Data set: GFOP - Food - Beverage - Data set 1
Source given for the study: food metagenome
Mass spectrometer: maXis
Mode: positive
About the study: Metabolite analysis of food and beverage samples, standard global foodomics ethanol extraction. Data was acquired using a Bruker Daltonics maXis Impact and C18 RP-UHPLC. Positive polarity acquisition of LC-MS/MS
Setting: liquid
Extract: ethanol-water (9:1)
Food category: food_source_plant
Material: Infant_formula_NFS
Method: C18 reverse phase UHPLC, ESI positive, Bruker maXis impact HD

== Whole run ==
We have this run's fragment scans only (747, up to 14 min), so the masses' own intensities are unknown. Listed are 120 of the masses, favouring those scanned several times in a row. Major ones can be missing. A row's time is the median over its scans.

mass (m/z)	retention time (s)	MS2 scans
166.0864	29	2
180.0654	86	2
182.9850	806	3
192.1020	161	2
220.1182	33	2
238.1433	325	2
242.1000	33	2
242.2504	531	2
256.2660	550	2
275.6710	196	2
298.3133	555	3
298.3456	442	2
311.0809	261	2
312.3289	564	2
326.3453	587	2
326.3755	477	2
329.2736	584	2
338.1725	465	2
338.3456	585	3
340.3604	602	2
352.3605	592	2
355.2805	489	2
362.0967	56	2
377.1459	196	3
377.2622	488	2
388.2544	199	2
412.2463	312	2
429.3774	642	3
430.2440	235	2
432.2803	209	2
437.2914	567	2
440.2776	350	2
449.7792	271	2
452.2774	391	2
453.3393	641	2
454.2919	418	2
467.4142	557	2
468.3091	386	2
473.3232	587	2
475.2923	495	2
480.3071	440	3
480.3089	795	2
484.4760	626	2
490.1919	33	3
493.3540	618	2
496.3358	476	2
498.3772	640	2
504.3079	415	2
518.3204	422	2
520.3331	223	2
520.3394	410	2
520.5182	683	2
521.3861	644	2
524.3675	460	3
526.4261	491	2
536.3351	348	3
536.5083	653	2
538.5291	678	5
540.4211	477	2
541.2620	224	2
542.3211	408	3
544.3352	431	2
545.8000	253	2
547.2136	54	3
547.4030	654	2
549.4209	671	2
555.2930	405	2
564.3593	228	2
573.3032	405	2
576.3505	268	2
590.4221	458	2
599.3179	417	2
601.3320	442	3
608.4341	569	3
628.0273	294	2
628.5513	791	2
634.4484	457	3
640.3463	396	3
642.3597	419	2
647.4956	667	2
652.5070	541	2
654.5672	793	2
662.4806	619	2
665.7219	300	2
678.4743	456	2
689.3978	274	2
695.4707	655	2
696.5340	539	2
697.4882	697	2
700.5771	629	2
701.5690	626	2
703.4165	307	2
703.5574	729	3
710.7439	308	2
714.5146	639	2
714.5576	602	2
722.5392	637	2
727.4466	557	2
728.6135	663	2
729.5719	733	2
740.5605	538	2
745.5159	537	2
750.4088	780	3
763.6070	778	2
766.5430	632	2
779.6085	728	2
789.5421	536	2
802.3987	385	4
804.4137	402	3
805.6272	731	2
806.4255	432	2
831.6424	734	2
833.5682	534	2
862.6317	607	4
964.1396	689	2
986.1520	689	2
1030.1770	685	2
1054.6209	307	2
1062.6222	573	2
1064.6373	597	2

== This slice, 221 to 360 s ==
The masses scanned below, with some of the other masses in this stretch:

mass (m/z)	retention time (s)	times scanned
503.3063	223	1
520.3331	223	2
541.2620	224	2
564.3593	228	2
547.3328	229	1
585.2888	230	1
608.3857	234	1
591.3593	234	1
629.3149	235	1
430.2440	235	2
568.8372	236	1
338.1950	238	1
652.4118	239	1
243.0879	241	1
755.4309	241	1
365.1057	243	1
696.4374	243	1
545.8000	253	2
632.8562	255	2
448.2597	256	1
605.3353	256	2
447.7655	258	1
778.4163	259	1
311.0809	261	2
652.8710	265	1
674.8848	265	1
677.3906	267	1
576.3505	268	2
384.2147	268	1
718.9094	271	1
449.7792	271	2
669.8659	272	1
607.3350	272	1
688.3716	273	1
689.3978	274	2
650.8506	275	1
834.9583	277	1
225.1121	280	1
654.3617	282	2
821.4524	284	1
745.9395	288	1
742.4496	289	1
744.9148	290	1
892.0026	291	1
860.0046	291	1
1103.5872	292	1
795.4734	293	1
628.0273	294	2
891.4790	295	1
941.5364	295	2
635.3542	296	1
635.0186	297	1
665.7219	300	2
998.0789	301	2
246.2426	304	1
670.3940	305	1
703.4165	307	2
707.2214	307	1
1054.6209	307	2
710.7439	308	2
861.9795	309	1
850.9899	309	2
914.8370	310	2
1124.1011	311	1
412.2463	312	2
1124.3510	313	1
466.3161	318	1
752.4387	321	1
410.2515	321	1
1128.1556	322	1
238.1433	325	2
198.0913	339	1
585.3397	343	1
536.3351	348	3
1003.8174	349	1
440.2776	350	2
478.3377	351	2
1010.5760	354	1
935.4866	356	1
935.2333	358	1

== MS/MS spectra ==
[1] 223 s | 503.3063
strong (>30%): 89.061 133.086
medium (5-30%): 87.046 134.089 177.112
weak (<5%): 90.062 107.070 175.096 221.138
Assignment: Assigned product ions: 177.112 C8H17O4+, 133.086 C6H13O3+, 107.070 C4H11O3+, 89.061 C4H9O2+. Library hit: undecaethylene glycol; C22H46O12; [M+H]+; OCCOCCOCCOCCOCCOCCOCCOCCOCCOCCOCCO. No standard was run, so an isomer is possible.

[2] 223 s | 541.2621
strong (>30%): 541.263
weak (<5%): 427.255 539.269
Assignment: Comes out with scan 1, and the two masses fit one molecule, C22H46O12, as [M+H]+ there and [M+K]+ here. That would make the ion C22H46KO12+.

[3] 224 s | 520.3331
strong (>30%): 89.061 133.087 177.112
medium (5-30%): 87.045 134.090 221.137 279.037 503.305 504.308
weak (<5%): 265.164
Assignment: Elutes with scan 1, and the two masses fit one molecule, C22H46O12, as [M+H]+ there and [M+NH4]+ here. Peaks explained: 177.112 C8H17O4+, 133.087 C6H13O3+, 89.061 C4H9O2+, 87.045 C4H7O2+. [M+NH4]+, C22H46O12, C(COCCOCCOCCOCCOCCO)OCCOCCOCCOCCOCCO, undecaethylene glycol [level 2] No standard was run, so an isomer is possible. Compound class: Organooxygen compounds.

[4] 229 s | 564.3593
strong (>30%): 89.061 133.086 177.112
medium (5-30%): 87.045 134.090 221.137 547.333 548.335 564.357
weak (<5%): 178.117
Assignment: Putatively dodecaethylene glycol (C24H50O13, [M+NH4]+): C(COCCO)OCCOCCOCCOCCOCCOCCOCCOCCOCCOCCO

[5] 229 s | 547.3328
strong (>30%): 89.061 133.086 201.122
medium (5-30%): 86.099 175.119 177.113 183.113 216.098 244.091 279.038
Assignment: Elutes with scan 4, and together they fit one molecule, C24H50O13, as [M+NH4]+ there and [M+H]+ here. Peaks explained: 177.113 C8H17O4+, 133.086 C6H13O3+, 89.061 C4H9O2+. [M+H]+ of C24H50O13, probably dodecaethylene glycol, OCCOCCOCCOCCOCCOCCOCCOCCOCCOCCOCCOCCO. (p = 0.81). Likely class: Organooxygen compounds.
Structure candidates for C24H50O13 [M+H]+, most likely first: dodecaethylene glycol, OCCOCCOCCOCCOCCOCCOCCOCCOCCOCCOCCOCCO (0.81); OCCOCCOCCOCCOCCOCCCCOCCOCCOCCOCCOCCOO (0.06); something else (0.13)

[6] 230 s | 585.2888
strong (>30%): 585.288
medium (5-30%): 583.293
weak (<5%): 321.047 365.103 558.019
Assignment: Appears at about the same time as scan 4, and the two masses fit one molecule, C24H50O13, as [M+NH4]+ there and [M+K]+ here. That would make the ion C24H50KO13+.

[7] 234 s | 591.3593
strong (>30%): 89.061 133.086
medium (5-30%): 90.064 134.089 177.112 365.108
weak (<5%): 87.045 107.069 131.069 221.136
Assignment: Assigned product ions: 133.086 C6H13O3+, 89.061 C4H9O2+. HO-PEG13-OH, C26H54O14, [M+H]+, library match (level 2). SMILES OCCOCCOCCOCCOCCOCCOCCOCCOCCOCCOCCOCCOCCO

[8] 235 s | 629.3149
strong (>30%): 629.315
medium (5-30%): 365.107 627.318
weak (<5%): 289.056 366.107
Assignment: Elutes with scan 7, and the two masses fit one molecule, C26H54O14, as [M+H]+ there and [M+K]+ here. That would make the ion C26H54KO14+.

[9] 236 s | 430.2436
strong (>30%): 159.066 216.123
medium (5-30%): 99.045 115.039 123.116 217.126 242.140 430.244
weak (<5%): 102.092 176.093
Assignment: Assigned product ions: 216.123 C10H18NO4+, 159.066 C7H11O4+. [M+H]+ of C21H35NO8, probably COC(=O)CCC(=O)OCCN1C(C)(C)CC(OC(=O)CCC(=O)OC)CC1(C)C. (p = 0.78). Likely class: Carboxylic acids and derivatives.
Structure candidates for C21H35NO8 [M+H]+, most likely first: COC(=O)CCC(=O)OCCN1C(C)(C)CC(OC(=O)CCC(=O)OC)CC1(C)C (0.78); something else (0.22)

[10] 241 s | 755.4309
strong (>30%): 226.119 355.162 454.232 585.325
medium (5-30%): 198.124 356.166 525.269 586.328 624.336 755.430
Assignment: Likely formula C34H58N8O11 ([M+H]+, ion C34H59N8O11+). (p = 0.91)

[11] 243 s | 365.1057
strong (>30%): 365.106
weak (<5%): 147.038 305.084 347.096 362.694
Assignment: Best ion formula, uncertain: C12H22NaO11+.

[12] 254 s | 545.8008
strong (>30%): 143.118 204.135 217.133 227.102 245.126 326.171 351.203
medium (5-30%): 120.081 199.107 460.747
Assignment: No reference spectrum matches. Formula: undetermined. Fragments with one fitting formula: 120.081 C8H10N+. Often a marker: 120.081 (phenylalanine immonium); isomers are possible.

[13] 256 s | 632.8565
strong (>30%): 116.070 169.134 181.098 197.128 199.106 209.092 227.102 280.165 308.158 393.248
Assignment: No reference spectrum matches. Formula: undetermined.

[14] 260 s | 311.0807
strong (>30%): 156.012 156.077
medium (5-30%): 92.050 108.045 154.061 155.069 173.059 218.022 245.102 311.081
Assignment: Assigned product ions: 156.077 C6H10N3O2+, 156.012 C6H6NO2S+, 154.061 C6H8N3O2+, 108.045 C6H6NO+, 92.050 C6H6N+. [M+H]+ of C12H14N4O4S, probably Sulfadimethoxine, COc1cc(NS(=O)(=O)c2ccc(N)cc2)nc(OC)n1. (p = 0.79).
Structure candidates for C12H14N4O4S [M+H]+, most likely first: Sulfadimethoxine, COc1cc(NS(=O)(=O)c2ccc(N)cc2)nc(OC)n1 (0.79); sulphamoprine, COc1cc(OC)nc(NS(=O)(=O)c2ccc(N)cc2)n1 (0.09); Sulfadoxine, COc1ncnc(NS(=O)(=O)c2ccc(N)cc2)c1OC (0.05); something else (0.07)

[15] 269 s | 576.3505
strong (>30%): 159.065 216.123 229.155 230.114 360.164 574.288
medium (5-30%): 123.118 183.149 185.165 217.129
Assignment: Best ion formula, uncertain: C28H46N7O6+. The call may need more than this one scan. (p = 0.61)

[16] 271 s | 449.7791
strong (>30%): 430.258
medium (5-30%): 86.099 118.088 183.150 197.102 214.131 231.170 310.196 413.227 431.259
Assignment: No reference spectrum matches. Formula: undetermined.

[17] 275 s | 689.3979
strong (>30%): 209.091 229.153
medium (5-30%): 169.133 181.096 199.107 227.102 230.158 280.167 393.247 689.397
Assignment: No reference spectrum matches. Formula: undetermined.

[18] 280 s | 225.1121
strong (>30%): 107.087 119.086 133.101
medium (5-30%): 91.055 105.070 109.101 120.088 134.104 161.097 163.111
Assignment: Assigned product ions: 133.101 C10H13+, 119.086 C9H11+. Likely formula C12H16O4 ([M+H]+, ion C12H17O4+). (p = 0.98).
Structure candidates for C12H16O4 [M+H]+, most likely first: adamantane-1,3-dicarboxylic acid, O=C(O)C12CC3CC(C1)CC(C(=O)O)(C3)C2 (0.07); CC1OC(=O)C23CC(C)(O)OC2C=CCC13 (0.06); Vibralactone B, CC(C)=CCC12C(=O)OC1CC1(CO)OC12 (0.04); something else (0.83)

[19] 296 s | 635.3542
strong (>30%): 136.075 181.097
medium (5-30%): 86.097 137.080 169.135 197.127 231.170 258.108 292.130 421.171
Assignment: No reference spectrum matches. Formula: undetermined. Fragments with one fitting formula: 169.135 C9H17N2O+, 86.097 C5H12N+.

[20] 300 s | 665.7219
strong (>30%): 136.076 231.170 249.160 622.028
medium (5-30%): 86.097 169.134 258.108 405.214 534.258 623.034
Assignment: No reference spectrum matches. Formula: undetermined. Fragments with one fitting formula: 86.097 C5H12N+. Often a marker: 86.097 (leucine or isoleucine immonium); isomers are possible.

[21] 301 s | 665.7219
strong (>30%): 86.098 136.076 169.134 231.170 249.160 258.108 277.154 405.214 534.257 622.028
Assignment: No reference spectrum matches. Formula: undetermined. Fragments with one fitting formula: 136.076 C8H10NO+. Often a marker: 136.076 (tyrosine immonium); isomers are possible.

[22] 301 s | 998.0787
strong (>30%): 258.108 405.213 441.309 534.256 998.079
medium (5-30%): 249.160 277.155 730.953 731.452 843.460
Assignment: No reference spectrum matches. Formula: undetermined.

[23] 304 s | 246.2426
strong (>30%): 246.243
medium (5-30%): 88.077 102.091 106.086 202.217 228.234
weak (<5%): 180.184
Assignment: Ion formula C14H32NO2+; adduct and structure open. A better scan would help confirm this.

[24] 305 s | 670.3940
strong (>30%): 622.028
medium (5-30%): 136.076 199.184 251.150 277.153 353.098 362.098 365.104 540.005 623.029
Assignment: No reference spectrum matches. Formula: undetermined. Fragments with one fitting formula: 136.076 C8H10NO+.

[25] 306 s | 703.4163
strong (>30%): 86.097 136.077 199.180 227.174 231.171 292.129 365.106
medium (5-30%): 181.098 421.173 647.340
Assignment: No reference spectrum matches. Formula: undetermined. Fragments with one fitting formula: 136.077 C8H10NO+, 86.097 C5H12N+. Often a marker: 136.077 (tyrosine immonium), 86.097 (leucine or isoleucine immonium); isomers are possible.

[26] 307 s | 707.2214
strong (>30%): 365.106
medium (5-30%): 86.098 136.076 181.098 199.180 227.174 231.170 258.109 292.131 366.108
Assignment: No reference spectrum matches. Formula: undetermined. Fragments with one fitting formula: 136.076 C8H10NO+. Often a marker: 136.076 (tyrosine immonium); isomers are possible.

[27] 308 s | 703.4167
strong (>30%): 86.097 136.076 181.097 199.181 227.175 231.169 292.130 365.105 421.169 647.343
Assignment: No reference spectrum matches. Formula: undetermined. Fragments with one fitting formula: 86.097 C5H12N+. Often a marker: 86.097 (leucine or isoleucine immonium); isomers are possible.

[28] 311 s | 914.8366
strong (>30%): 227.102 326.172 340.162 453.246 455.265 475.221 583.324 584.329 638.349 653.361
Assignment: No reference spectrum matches. Formula: undetermined.

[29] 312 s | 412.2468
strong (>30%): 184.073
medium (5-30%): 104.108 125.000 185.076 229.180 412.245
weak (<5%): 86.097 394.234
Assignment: Assigned ions: 229.180 C13H25O3+, 184.073 C5H15NO4P+, 125.000 C2H6O4P+, 104.108 C5H14NO+. Lipid: LPC 10:0 (C18H38NO7P, [M+H]+). The spectrum gives chain length, not branching or attachment site.

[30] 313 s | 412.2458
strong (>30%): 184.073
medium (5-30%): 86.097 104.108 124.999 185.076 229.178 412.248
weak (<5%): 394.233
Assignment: Lipid: LPC 10:0 (C18H38NO7P, [M+H]+). Branching and the place of the chain on the backbone are not determined.

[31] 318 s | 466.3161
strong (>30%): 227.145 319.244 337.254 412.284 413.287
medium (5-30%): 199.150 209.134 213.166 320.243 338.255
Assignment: Fragment formulas: 337.254 C24H33O+, 319.244 C24H31+, 227.145 C16H19O+, 213.166 C16H21+, 209.134 C16H17+, 199.150 C15H19+. C26H43NO6, [M+H]+: glycocholic acid or an isomer (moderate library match). CC(CCC(=O)NCC(=O)O)C1CCC2C3C(O)CC4CC(O)CCC4(C)C3CC(O)C12C The spectrum does not separate it from glycohyocholic acid (CC(CCC(=O)NCC(=O)O)C1CCC2C3C(O)C(O)C4CC(O)CCC4(C)C3CCC12C).

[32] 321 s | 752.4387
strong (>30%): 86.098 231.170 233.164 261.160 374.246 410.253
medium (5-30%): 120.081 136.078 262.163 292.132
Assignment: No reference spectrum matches. Formula: undetermined. Fragments with one fitting formula: 120.081 C8H10N+. Often a marker: 120.081 (phenylalanine immonium); isomers are possible.

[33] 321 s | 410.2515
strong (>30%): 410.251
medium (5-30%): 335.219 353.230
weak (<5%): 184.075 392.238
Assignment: Assigned product ions: 353.230 C18H34NaO5+, 335.219 C18H32NaO4+. Best ion formula, uncertain: C20H37NNaO6+. (p = 0.89)

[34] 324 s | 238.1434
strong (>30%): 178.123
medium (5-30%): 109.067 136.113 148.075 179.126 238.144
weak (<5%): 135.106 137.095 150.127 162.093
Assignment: Likely formula C13H19NO3 ([M+H]+, ion C13H20NO3+). A better scan would help confirm this. (p = 0.83)

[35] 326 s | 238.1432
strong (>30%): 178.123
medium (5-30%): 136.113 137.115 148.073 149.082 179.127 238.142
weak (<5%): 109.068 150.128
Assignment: Fragment formulas: 178.123 C11H16NO+, 136.113 C9H14N+. Likely formula C13H19NO3 ([M+H]+, ion C13H20NO3+). (p = 0.89)

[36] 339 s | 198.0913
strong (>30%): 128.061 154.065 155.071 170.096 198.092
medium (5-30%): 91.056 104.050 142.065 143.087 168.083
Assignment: Best ion formula, uncertain: C13H12NO+. The call may need more than this one scan.

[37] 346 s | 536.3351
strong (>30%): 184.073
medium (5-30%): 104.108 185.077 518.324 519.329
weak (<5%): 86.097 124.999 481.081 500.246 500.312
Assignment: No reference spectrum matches. Tentative formulas, best first: C28H46N3O7+, score 0.13. Fragments with one fitting formula: 104.108 C5H14NO+.

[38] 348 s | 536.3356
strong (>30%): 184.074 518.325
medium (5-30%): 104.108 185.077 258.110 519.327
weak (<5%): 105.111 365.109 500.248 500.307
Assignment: Probably PC 18:1, C26H50NO8P, as [M+H]+. A better scan would help confirm this. (p = 0.78)

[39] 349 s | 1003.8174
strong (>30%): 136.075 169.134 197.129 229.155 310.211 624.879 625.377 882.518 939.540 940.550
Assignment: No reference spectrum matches. Formula: undetermined. Fragments with one fitting formula: 169.134 C9H17N2O+.

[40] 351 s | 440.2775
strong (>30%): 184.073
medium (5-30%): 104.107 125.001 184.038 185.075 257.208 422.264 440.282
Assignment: lysophosphatidylcholine; LPC 12:0; C20H42NO7P; [M+H]+. The spectrum gives chain length, not branching or attachment site.

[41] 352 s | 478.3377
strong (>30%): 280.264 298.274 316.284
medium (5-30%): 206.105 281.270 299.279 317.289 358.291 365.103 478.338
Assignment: Assigned product ions: 316.284 C18H38NO3+, 298.274 C18H36NO2+, 280.264 C18H34NO+. Likely formula C24H47NO8 ([M+H]+, ion C24H48NO8+). (p = 0.97) Likely class: Sphingolipids.

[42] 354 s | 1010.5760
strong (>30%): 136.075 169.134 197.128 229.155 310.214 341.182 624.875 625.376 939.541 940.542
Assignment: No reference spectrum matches. Formula: undetermined.

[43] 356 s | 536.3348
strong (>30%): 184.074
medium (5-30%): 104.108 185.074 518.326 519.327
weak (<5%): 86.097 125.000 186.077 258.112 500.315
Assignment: Assigned product ions: 518.326 C26H49NO7P+, 184.074 C5H15NO4P+, 104.108 C5H14NO+. Likely formula C26H50NO8P ([M+H]+, ion C26H51NO8P+). (p = 0.80) Likely class: Glycerophospholipids.

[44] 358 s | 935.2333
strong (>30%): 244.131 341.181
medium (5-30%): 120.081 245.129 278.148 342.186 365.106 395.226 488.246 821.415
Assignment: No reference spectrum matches. Formula: undetermined. Fragments with one fitting formula: 120.081 C8H10N+.

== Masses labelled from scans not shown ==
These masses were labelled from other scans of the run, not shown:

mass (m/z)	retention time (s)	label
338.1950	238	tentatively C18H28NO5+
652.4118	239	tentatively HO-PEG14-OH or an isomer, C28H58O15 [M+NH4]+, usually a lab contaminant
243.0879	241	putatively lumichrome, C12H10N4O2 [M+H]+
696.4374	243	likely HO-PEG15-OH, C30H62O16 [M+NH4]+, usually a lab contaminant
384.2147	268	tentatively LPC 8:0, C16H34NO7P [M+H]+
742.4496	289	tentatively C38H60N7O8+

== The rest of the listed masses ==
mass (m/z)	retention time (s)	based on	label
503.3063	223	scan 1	putatively undecaethylene glycol, C22H46O12 [M+H]+, usually a lab contaminant
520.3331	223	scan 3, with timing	probably [M+NH4]+ of the molecule that gives 503.3063 (putatively undecaethylene glycol), usually a lab contaminant
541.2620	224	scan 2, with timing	probably [M+K]+ of the molecule that gives 503.3063 (putatively undecaethylene glycol), usually a lab contaminant
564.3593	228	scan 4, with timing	probably [M+NH4]+ of the molecule that gives 547.3328 (likely dodecaethylene glycol), usually a lab contaminant
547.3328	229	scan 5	likely dodecaethylene glycol, C24H50O13 [M+H]+, usually a lab contaminant
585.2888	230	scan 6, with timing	probably [M+K]+ of the molecule that gives 547.3328 (likely dodecaethylene glycol), usually a lab contaminant
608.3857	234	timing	probably [M+NH4]+ of the molecule that gives 591.3593 (putatively HO-PEG13-OH), usually a lab contaminant
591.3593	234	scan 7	putatively HO-PEG13-OH, C26H54O14 [M+H]+, usually a lab contaminant
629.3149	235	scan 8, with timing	probably [M+K]+ of the molecule that gives 591.3593 (putatively HO-PEG13-OH), usually a lab contaminant
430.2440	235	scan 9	likely COC(=O)CCC(=O)OCCN1C(C)(C)CC(OC(=O)CCC(=O)OC)CC1(C)C, C21H35NO8 [M+H]+, usually a lab contaminant
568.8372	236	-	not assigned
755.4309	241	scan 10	probably C34H58N8O11 [M+H]+
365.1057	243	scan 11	tentatively C12H22NaO11+
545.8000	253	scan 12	not assigned
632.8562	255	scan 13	not assigned
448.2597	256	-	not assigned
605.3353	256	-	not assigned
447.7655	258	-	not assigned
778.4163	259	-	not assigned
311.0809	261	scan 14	likely Sulfadimethoxine, C12H14N4O4S [M+H]+, often an added standard
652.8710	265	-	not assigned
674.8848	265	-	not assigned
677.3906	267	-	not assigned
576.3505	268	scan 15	tentatively C28H46N7O6+
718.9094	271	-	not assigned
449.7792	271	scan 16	not assigned
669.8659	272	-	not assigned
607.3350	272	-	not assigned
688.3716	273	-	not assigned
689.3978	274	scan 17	not assigned
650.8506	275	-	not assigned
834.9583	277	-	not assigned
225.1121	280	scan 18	probably C12H16O4 [M+H]+
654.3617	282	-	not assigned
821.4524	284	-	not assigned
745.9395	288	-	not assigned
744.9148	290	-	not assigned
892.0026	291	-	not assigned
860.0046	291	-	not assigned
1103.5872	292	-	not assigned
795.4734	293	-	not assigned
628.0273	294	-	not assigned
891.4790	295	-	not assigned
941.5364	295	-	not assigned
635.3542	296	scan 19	not assigned
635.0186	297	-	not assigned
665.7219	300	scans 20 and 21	not assigned
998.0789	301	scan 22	not assigned
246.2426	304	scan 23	probably C14H32NO2+
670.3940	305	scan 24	not assigned
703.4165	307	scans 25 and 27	not assigned
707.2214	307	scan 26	not assigned
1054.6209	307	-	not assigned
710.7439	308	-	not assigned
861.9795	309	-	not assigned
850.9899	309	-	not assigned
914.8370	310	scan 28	not assigned
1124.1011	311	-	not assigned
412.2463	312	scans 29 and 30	LPC 10:0, C18H38NO7P [M+H]+
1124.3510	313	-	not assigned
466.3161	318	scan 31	tentatively glycocholic acid or an isomer, C26H43NO6 [M+H]+
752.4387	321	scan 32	not assigned
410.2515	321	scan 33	tentatively C20H37NNaO6+
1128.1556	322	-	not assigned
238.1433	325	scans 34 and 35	probably C13H19NO3 [M+H]+
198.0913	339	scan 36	tentatively C13H12NO+
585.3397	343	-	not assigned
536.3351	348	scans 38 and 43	likely PC 18:1, C26H50NO8P [M+H]+
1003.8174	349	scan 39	not assigned
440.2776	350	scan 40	LPC 12:0, C20H42NO7P [M+H]+
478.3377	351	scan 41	probably C24H47NO8 [M+H]+
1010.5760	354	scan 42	not assigned
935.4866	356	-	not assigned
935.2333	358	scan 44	not assigned

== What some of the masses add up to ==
- At 223 s, 3 masses probably come from one molecule, putatively undecaethylene glycol (C22H46O12), usually a lab contaminant: 503.3063 [M+H]+, 520.3331 [M+NH4]+ and 541.2620 [M+K]+.
- At 229 s, 3 masses probably come from one molecule, likely dodecaethylene glycol (C24H50O13), usually a lab contaminant: 547.3328 [M+H]+, 564.3593 [M+NH4]+ and 585.2888 [M+K]+.
- At 234 s, 3 masses probably come from one molecule, putatively HO-PEG13-OH (C26H54O14), usually a lab contaminant: 591.3593 [M+H]+, 608.3857 [M+NH4]+ and 629.3149 [M+K]+.